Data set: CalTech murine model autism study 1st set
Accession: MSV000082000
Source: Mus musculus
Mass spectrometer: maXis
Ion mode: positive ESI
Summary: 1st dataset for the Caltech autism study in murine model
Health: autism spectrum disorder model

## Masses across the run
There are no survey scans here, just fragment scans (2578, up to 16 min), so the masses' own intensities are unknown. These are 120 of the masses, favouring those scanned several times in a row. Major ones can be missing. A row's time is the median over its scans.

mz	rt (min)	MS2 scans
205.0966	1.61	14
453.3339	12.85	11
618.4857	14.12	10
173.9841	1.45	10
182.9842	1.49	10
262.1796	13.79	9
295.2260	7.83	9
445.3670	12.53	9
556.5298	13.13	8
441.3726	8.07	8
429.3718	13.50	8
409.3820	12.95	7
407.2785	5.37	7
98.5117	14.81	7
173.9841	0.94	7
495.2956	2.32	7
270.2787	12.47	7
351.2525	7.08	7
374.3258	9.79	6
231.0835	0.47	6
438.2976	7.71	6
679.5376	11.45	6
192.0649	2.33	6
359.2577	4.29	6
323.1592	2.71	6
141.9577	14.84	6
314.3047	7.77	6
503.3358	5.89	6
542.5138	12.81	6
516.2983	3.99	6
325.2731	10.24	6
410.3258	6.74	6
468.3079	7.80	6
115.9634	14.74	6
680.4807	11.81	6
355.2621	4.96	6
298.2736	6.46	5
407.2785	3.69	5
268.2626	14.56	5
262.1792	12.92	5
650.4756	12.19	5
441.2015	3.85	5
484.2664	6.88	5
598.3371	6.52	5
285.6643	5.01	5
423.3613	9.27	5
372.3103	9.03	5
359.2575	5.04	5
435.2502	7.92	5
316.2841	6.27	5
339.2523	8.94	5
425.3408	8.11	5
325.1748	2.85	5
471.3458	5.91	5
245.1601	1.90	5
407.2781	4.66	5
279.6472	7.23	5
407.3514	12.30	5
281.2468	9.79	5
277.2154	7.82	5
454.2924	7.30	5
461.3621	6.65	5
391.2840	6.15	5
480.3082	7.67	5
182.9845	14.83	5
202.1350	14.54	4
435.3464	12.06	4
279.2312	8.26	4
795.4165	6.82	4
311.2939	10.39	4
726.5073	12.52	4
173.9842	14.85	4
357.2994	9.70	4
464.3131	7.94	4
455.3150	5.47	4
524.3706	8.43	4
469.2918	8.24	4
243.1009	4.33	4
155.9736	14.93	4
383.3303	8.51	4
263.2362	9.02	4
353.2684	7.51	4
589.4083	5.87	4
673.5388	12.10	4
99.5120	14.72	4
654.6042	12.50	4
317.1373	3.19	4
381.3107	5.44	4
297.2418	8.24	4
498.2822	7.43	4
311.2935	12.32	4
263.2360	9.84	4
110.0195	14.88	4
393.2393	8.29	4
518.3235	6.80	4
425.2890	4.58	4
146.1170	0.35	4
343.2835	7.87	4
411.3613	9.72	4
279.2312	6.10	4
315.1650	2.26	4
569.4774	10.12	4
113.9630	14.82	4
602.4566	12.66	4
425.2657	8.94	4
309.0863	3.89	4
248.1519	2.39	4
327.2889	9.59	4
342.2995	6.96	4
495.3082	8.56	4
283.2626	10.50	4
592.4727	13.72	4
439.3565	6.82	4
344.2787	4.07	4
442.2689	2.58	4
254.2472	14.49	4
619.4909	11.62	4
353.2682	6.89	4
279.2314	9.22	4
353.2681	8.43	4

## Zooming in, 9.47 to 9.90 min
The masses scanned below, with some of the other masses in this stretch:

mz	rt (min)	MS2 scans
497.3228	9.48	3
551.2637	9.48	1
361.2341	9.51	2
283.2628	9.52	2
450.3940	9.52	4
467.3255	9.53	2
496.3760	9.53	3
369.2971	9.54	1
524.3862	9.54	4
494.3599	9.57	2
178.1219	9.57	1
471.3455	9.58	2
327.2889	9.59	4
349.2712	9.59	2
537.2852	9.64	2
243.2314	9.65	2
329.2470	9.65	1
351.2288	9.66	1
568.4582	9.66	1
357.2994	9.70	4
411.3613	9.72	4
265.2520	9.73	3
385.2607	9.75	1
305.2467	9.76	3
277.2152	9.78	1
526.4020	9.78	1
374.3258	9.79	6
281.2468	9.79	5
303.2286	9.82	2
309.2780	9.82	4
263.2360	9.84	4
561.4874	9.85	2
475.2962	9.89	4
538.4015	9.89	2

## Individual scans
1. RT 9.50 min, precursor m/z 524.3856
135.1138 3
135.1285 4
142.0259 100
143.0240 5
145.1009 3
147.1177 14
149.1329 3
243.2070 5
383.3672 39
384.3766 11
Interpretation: Ion C30H55NO4P+, likely [M+H]+ of C30H54NO4P; structure open.
Chance of each structure for C30H54NO4P [M+H]+:
- CC(C)C(C)CCC(C)C1CCC2C3CC=C4CC(OP(=O)(O)OCCN)CCC4(C)C3CCC12C (in silico), p=9%
- CC(C)CCCCC(C)C1CCC2C3CC=C4CC(OP(=O)(O)OCCN)CCC4(C)C3CCC12C (in silico), p=4%
- other, p=87%
Peaks:
- m/z 142.0259 C2H9NO4P+

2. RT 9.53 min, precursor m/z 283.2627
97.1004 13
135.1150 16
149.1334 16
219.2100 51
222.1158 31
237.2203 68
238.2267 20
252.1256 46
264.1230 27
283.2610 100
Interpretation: Likely the lipid FA 16:1 ethyl ester (C18H34O2, [M+H]+).

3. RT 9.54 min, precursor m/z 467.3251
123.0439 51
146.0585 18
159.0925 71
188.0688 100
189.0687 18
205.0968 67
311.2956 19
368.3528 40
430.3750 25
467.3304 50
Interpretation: By mass alone: 123.0439 C7H7O2+.

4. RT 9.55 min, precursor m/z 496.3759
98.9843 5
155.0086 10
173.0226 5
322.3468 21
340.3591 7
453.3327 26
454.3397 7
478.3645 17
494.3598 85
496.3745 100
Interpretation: Composition C25H55NO6P+; not identified further.

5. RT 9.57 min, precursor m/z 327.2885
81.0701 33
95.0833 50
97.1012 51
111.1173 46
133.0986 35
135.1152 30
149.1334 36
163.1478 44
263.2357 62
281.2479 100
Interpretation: Composition C20H39O3+; not identified further. This scan alone may not settle the call.

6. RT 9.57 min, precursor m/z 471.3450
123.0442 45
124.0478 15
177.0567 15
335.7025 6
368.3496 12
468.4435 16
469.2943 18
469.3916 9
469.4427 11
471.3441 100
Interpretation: Ion formula probably C30H47O4+.

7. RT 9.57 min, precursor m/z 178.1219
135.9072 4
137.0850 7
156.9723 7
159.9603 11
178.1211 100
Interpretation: Ion formula probably C11H16NO+. This scan alone may not settle the call.

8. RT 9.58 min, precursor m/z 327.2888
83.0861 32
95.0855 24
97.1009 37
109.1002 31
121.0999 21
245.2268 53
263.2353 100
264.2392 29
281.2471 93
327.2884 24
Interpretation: Composition C20H39O3+; not identified further. Likely class: Fatty Acyls.
Peaks:
- m/z 83.0861 C6H11+
- m/z 95.0855 C7H11+
- m/z 97.1009 C7H13+
- m/z 109.1002 C8H13+
- m/z 121.0999 C9H13+
- m/z 263.2353 C18H31O+
- m/z 281.2471 C18H33O2+ (C2H6O lost)
- m/z 327.2884 C20H39O3+ precursor

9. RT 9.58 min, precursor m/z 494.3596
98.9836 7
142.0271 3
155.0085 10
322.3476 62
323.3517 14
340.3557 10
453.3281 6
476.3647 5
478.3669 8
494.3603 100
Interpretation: Ion C25H53NO6P+, likely [M+H]+ of C25H52NO6P; structure open.

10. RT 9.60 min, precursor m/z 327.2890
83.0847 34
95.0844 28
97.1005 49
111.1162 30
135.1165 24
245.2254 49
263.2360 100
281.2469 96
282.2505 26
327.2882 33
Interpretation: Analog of FA 18:2 ethyl ester; mass difference +18.0106, +H2O. That gives C20H39O3+. Suggests water added: a hydrated form, or a less dehydrated ion of the same compound. The formula is firmer than the structure.
Peaks:
- m/z 83.0847 C6H11+
- m/z 95.0844 C7H11+
- m/z 97.1005 C7H13+
- m/z 111.1162 C8H15+
- m/z 135.1165 C10H15+
- m/z 245.2254 C18H29+
- m/z 263.2360 C18H31O+
- m/z 281.2469 C18H33O2+ (C2H6O lost)
- m/z 327.2882 C20H39O3+ precursor

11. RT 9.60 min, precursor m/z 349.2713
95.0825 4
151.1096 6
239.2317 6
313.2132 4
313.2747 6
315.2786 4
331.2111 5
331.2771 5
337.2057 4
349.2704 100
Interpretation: Composition C20H38NaO3+; not identified further. Another ion of the same compound would help confirm this.

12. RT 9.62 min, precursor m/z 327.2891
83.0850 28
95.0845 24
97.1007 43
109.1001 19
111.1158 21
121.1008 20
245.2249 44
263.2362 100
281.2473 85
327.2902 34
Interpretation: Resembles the [M+H]+ spectrum of FA 18:2 ethyl ester (m/z 309.2788); the precursor differs by +H2O. Ion formula C20H39O3+. Probably water added: a hydrated form, or a less dehydrated ion of the same compound; the site is not known. The formula is firmer than the structure.
Peaks:
- m/z 83.0850 C6H11+
- m/z 95.0845 C7H11+
- m/z 97.1007 C7H13+
- m/z 109.1001 C8H13+
- m/z 111.1158 C8H15+
- m/z 121.1008 C9H13+
- m/z 245.2249 C18H29+
- m/z 263.2362 C18H31O+
- m/z 281.2473 C18H33O2+ (C2H6O lost)
- m/z 327.2902 C20H39O3+ precursor

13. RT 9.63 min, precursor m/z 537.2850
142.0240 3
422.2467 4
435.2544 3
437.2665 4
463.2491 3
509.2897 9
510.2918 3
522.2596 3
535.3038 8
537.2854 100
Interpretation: Ion C33H37N4O3+, likely [M+H]+ of C33H36N4O3; structure open. Likely class: Tetrapyrroles and derivatives. This scan alone may not settle the call.
Peaks:
- m/z 142.0240 C4H4N3O3+
- m/z 422.2467 C30H32NO+
- m/z 435.2544 C31H33NO+•
- m/z 437.2665 C29H33N4+
- m/z 509.2897 C32H37N4O2+ (CO lost)
- m/z 522.2596 C32H34N4O3+•
- m/z 537.2854 C33H37N4O3+ precursor

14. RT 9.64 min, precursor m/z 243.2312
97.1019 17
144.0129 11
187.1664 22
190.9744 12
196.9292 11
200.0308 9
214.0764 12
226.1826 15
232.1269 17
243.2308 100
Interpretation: Ion formula probably C15H31O2+. This scan alone may not settle the call.

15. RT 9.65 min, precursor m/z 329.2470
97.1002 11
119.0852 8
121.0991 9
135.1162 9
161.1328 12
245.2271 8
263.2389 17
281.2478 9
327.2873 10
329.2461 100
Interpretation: Composition C22H33O2+; not identified further.

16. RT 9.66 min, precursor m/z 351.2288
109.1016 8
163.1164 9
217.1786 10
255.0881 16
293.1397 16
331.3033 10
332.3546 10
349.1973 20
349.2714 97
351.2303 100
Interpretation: Unassigned.

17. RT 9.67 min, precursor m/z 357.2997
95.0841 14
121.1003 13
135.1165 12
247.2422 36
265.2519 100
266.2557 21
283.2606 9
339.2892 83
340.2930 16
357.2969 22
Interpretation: [M+H]+ of MG 18:1, C21H40O4; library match, given at the level the spectrum supports. Belongs to monoacylglycerol.
Peaks:
- m/z 95.0841 C7H11+
- m/z 121.1003 C9H13+
- m/z 135.1165 C10H15+
- m/z 265.2519 C18H33O+ (C3H8O3 lost)
- m/z 339.2892 C21H39O3+ (H2O lost)

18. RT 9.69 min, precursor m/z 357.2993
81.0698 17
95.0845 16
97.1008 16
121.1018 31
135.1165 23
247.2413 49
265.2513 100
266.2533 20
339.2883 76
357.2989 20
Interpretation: MG 18:1, C21H40O4, [M+H]+ (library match). Compound class: monoacylglycerol.
Peaks:
- m/z 81.0698 C6H9+
- m/z 95.0845 C7H11+
- m/z 97.1008 C7H13+
- m/z 135.1165 C10H15+
- m/z 247.2413 C18H31+
- m/z 265.2513 C18H33O+ (C3H8O3 lost)
- m/z 339.2883 C21H39O3+ (H2O lost)
- m/z 357.2989 C21H41O4+ precursor

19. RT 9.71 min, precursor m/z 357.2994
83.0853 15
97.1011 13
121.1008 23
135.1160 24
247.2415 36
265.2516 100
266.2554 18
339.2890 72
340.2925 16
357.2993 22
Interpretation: Lipid MG 18:1 (C21H40O4, [M+H]+), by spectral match. Double-bond position and branching are not determined. Compound class: monoacylglycerol.
Peaks:
- m/z 83.0853 C6H11+
- m/z 97.1011 C7H13+
- m/z 121.1008 C9H13+
- m/z 135.1160 C10H15+
- m/z 247.2415 C18H31+
- m/z 265.2516 C18H33O+ (C3H8O3 lost)
- m/z 339.2890 C21H39O3+ (H2O lost)
- m/z 357.2993 C21H41O4+ precursor

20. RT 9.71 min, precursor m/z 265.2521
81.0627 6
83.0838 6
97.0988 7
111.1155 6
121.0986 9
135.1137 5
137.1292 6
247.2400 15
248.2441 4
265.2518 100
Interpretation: Composition C18H33O+; not identified further. May be an in-source fragment.

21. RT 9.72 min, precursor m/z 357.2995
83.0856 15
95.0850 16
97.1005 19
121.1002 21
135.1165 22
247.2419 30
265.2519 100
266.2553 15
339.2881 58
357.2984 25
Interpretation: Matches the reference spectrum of MG 18:1: C21H40O4, ion [M+H]+. Compound class: monoacylglycerol.
Peaks:
- m/z 83.0856 C6H11+
- m/z 95.0850 C7H11+
- m/z 97.1005 C7H13+
- m/z 121.1002 C9H13+
- m/z 135.1165 C10H15+
- m/z 247.2419 C18H31+
- m/z 265.2519 C18H33O+ (C3H8O3 lost)
- m/z 339.2881 C21H39O3+ (H2O lost)
- m/z 357.2984 C21H41O4+ precursor

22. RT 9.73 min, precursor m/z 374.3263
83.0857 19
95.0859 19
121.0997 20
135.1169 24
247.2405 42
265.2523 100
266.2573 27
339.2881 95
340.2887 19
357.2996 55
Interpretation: Lipid MG 18:1 (C21H40O4, [M+NH4]+); chains and positions are not fixed.
Peaks:
- m/z 83.0857 C6H11+
- m/z 95.0859 C7H11+
- m/z 121.0997 C9H13+
- m/z 135.1169 C10H15+
- m/z 247.2405 C18H31+
- m/z 265.2523 C18H33O+
- m/z 339.2881 C21H39O3+ (H2O + NH3 lost)
- m/z 357.2996 C21H41O4+ (NH3 lost)

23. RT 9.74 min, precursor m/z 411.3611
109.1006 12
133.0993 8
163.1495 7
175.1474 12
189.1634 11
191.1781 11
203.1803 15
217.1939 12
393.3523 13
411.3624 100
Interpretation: Composition C29H47O+; not identified further. This scan alone may not settle the call.

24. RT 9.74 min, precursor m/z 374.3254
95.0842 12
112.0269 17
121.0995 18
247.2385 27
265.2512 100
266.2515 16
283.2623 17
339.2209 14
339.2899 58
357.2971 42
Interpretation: Ion C21H44NO4+, likely [M+NH4]+ of C21H40O4; structure open. This scan alone may not settle the call.
Peaks:
- m/z 95.0842 C7H11+
- m/z 265.2512 C18H33O+
- m/z 283.2623 C18H35O2+ (C3H9NO2 lost)
- m/z 357.2971 C21H41O4+ (NH3 lost)

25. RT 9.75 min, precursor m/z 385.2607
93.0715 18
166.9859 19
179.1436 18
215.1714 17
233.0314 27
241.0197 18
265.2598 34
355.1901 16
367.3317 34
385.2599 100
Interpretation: Unknown.

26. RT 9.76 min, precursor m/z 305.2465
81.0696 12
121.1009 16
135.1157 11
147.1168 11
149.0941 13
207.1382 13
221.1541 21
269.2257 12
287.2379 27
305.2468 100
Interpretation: Composition C20H33O2+; not identified further.

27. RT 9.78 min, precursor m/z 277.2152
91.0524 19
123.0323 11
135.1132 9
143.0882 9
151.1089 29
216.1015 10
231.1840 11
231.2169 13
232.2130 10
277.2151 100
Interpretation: Ion formula probably C18H29O2+. May be an in-source fragment. Much of the strong signal is not assigned to this ion.

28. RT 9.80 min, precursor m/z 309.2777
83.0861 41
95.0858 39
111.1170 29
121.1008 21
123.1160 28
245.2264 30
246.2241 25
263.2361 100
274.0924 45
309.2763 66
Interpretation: Ion C20H37O2+, likely [M+H]+ of C20H36O2; structure open.

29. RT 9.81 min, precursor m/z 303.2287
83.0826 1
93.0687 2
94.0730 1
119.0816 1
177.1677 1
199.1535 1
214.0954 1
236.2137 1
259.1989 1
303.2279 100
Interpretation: Ion formula probably C18H32NaO2+. This scan alone may not settle the call.

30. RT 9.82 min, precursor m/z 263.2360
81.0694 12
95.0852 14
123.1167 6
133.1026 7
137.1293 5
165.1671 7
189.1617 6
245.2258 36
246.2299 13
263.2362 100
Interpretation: Composition C18H31O+; not identified further. This scan alone may not settle the call.
Peaks:
- m/z 81.0694 C6H9+
- m/z 95.0852 C7H11+
- m/z 123.1167 C9H15+
- m/z 245.2258 C18H29+ (H2O lost)
- m/z 263.2362 C18H31O+ precursor

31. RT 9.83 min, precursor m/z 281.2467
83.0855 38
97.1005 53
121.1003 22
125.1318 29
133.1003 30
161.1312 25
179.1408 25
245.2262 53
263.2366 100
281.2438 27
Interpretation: Composition C18H33O2+; not identified further.
Peaks:
- m/z 83.0855 C6H11+
- m/z 97.1005 C7H13+
- m/z 121.1003 C9H13+
- m/z 125.1318 C9H17+
- m/z 133.1003 C10H13+
- m/z 245.2262 C18H29+ (2 H2O lost)
- m/z 263.2366 C18H31O+ (H2O lost)
- m/z 281.2438 C18H33O2+ precursor

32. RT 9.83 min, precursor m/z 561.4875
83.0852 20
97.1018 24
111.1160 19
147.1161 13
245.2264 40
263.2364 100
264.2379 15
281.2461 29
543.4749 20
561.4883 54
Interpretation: Composition C36H65O4+; not identified further. Likely class: Fatty Acyls.
Peaks:
- m/z 83.0852 C6H11+
- m/z 111.1160 C8H15+
- m/z 147.1161 C11H15+
- m/z 263.2364 C18H31O+
- m/z 281.2461 C18H33O2+
- m/z 543.4749 C36H63O3+ (H2O lost)
- m/z 561.4883 C36H65O4+ precursor

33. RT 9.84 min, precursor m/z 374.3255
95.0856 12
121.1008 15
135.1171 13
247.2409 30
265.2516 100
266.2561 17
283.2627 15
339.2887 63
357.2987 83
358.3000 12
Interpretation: Lipid MG 18:1 (C21H40O4, [M+NH4]+); chains and positions are not fixed.
Peaks:
- m/z 95.0856 C7H11+
- m/z 121.1008 C9H13+
- m/z 135.1171 C10H15+
- m/z 247.2409 C18H31+
- m/z 265.2516 C18H33O+
- m/z 283.2627 C18H35O2+ (C3H9NO2 lost)
- m/z 339.2887 C21H39O3+ (H2O + NH3 lost)
- m/z 357.2987 C21H41O4+ (NH3 lost)

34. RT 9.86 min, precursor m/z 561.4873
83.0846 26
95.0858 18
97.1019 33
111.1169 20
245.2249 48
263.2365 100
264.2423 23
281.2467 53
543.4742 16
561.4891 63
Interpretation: Possibly a dimer of the ion at 281.2467. Mass differences fit H2O to 543.4742. Tentative formulas, best first: C36H65O4+ 0.92. Top candidate: [M+H]+ of C36H64O4. If C36H65O4+: assigned product ions: 543.4742 C36H63O3+, 281.2467 C18H33O2+, 263.2365 C18H31O+, 245.2249 C18H29+, 111.1169 C8H15+, 95.0858 C7H11+, 83.0846 C6H11+.

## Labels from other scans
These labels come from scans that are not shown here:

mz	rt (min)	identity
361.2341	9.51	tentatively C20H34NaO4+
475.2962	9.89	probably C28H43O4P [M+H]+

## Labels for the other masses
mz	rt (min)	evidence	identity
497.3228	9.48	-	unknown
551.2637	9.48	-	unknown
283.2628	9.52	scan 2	likely FA 16:1 ethyl ester, C18H34O2 [M+H]+
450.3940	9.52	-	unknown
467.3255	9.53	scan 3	unknown
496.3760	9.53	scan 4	probably C25H55NO6P+
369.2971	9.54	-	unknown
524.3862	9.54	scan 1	probably C30H54NO4P [M+H]+
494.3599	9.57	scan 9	probably C25H52NO6P [M+H]+
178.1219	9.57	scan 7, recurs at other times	tentatively C11H16NO+ (perhaps background, or a peak's tail)
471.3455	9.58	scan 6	tentatively C30H47O4+
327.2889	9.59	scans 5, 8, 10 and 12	probably C20H39O3+
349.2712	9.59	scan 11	probably C20H38NaO3+
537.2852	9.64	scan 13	probably C33H36N4O3 [M+H]+
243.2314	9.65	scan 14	tentatively C15H31O2+
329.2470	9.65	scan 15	probably C22H33O2+
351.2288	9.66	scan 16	unknown
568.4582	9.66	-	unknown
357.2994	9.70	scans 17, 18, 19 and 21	putatively MG 18:1, C21H40O4 [M+H]+
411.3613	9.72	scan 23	probably C29H47O+
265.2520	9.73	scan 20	probably C18H33O+
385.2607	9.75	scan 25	unknown
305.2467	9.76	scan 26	probably C20H33O2+
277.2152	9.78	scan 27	tentatively C18H29O2+ (the spectrum may be mixed)
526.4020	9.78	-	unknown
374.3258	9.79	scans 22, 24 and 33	MG 18:1, C21H40O4 [M+NH4]+
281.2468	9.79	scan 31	C18H33O2+
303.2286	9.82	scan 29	tentatively C18H32NaO2+
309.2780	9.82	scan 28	probably C20H36O2 [M+H]+
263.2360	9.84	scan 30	probably C18H31O+
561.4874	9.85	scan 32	C36H65O4+
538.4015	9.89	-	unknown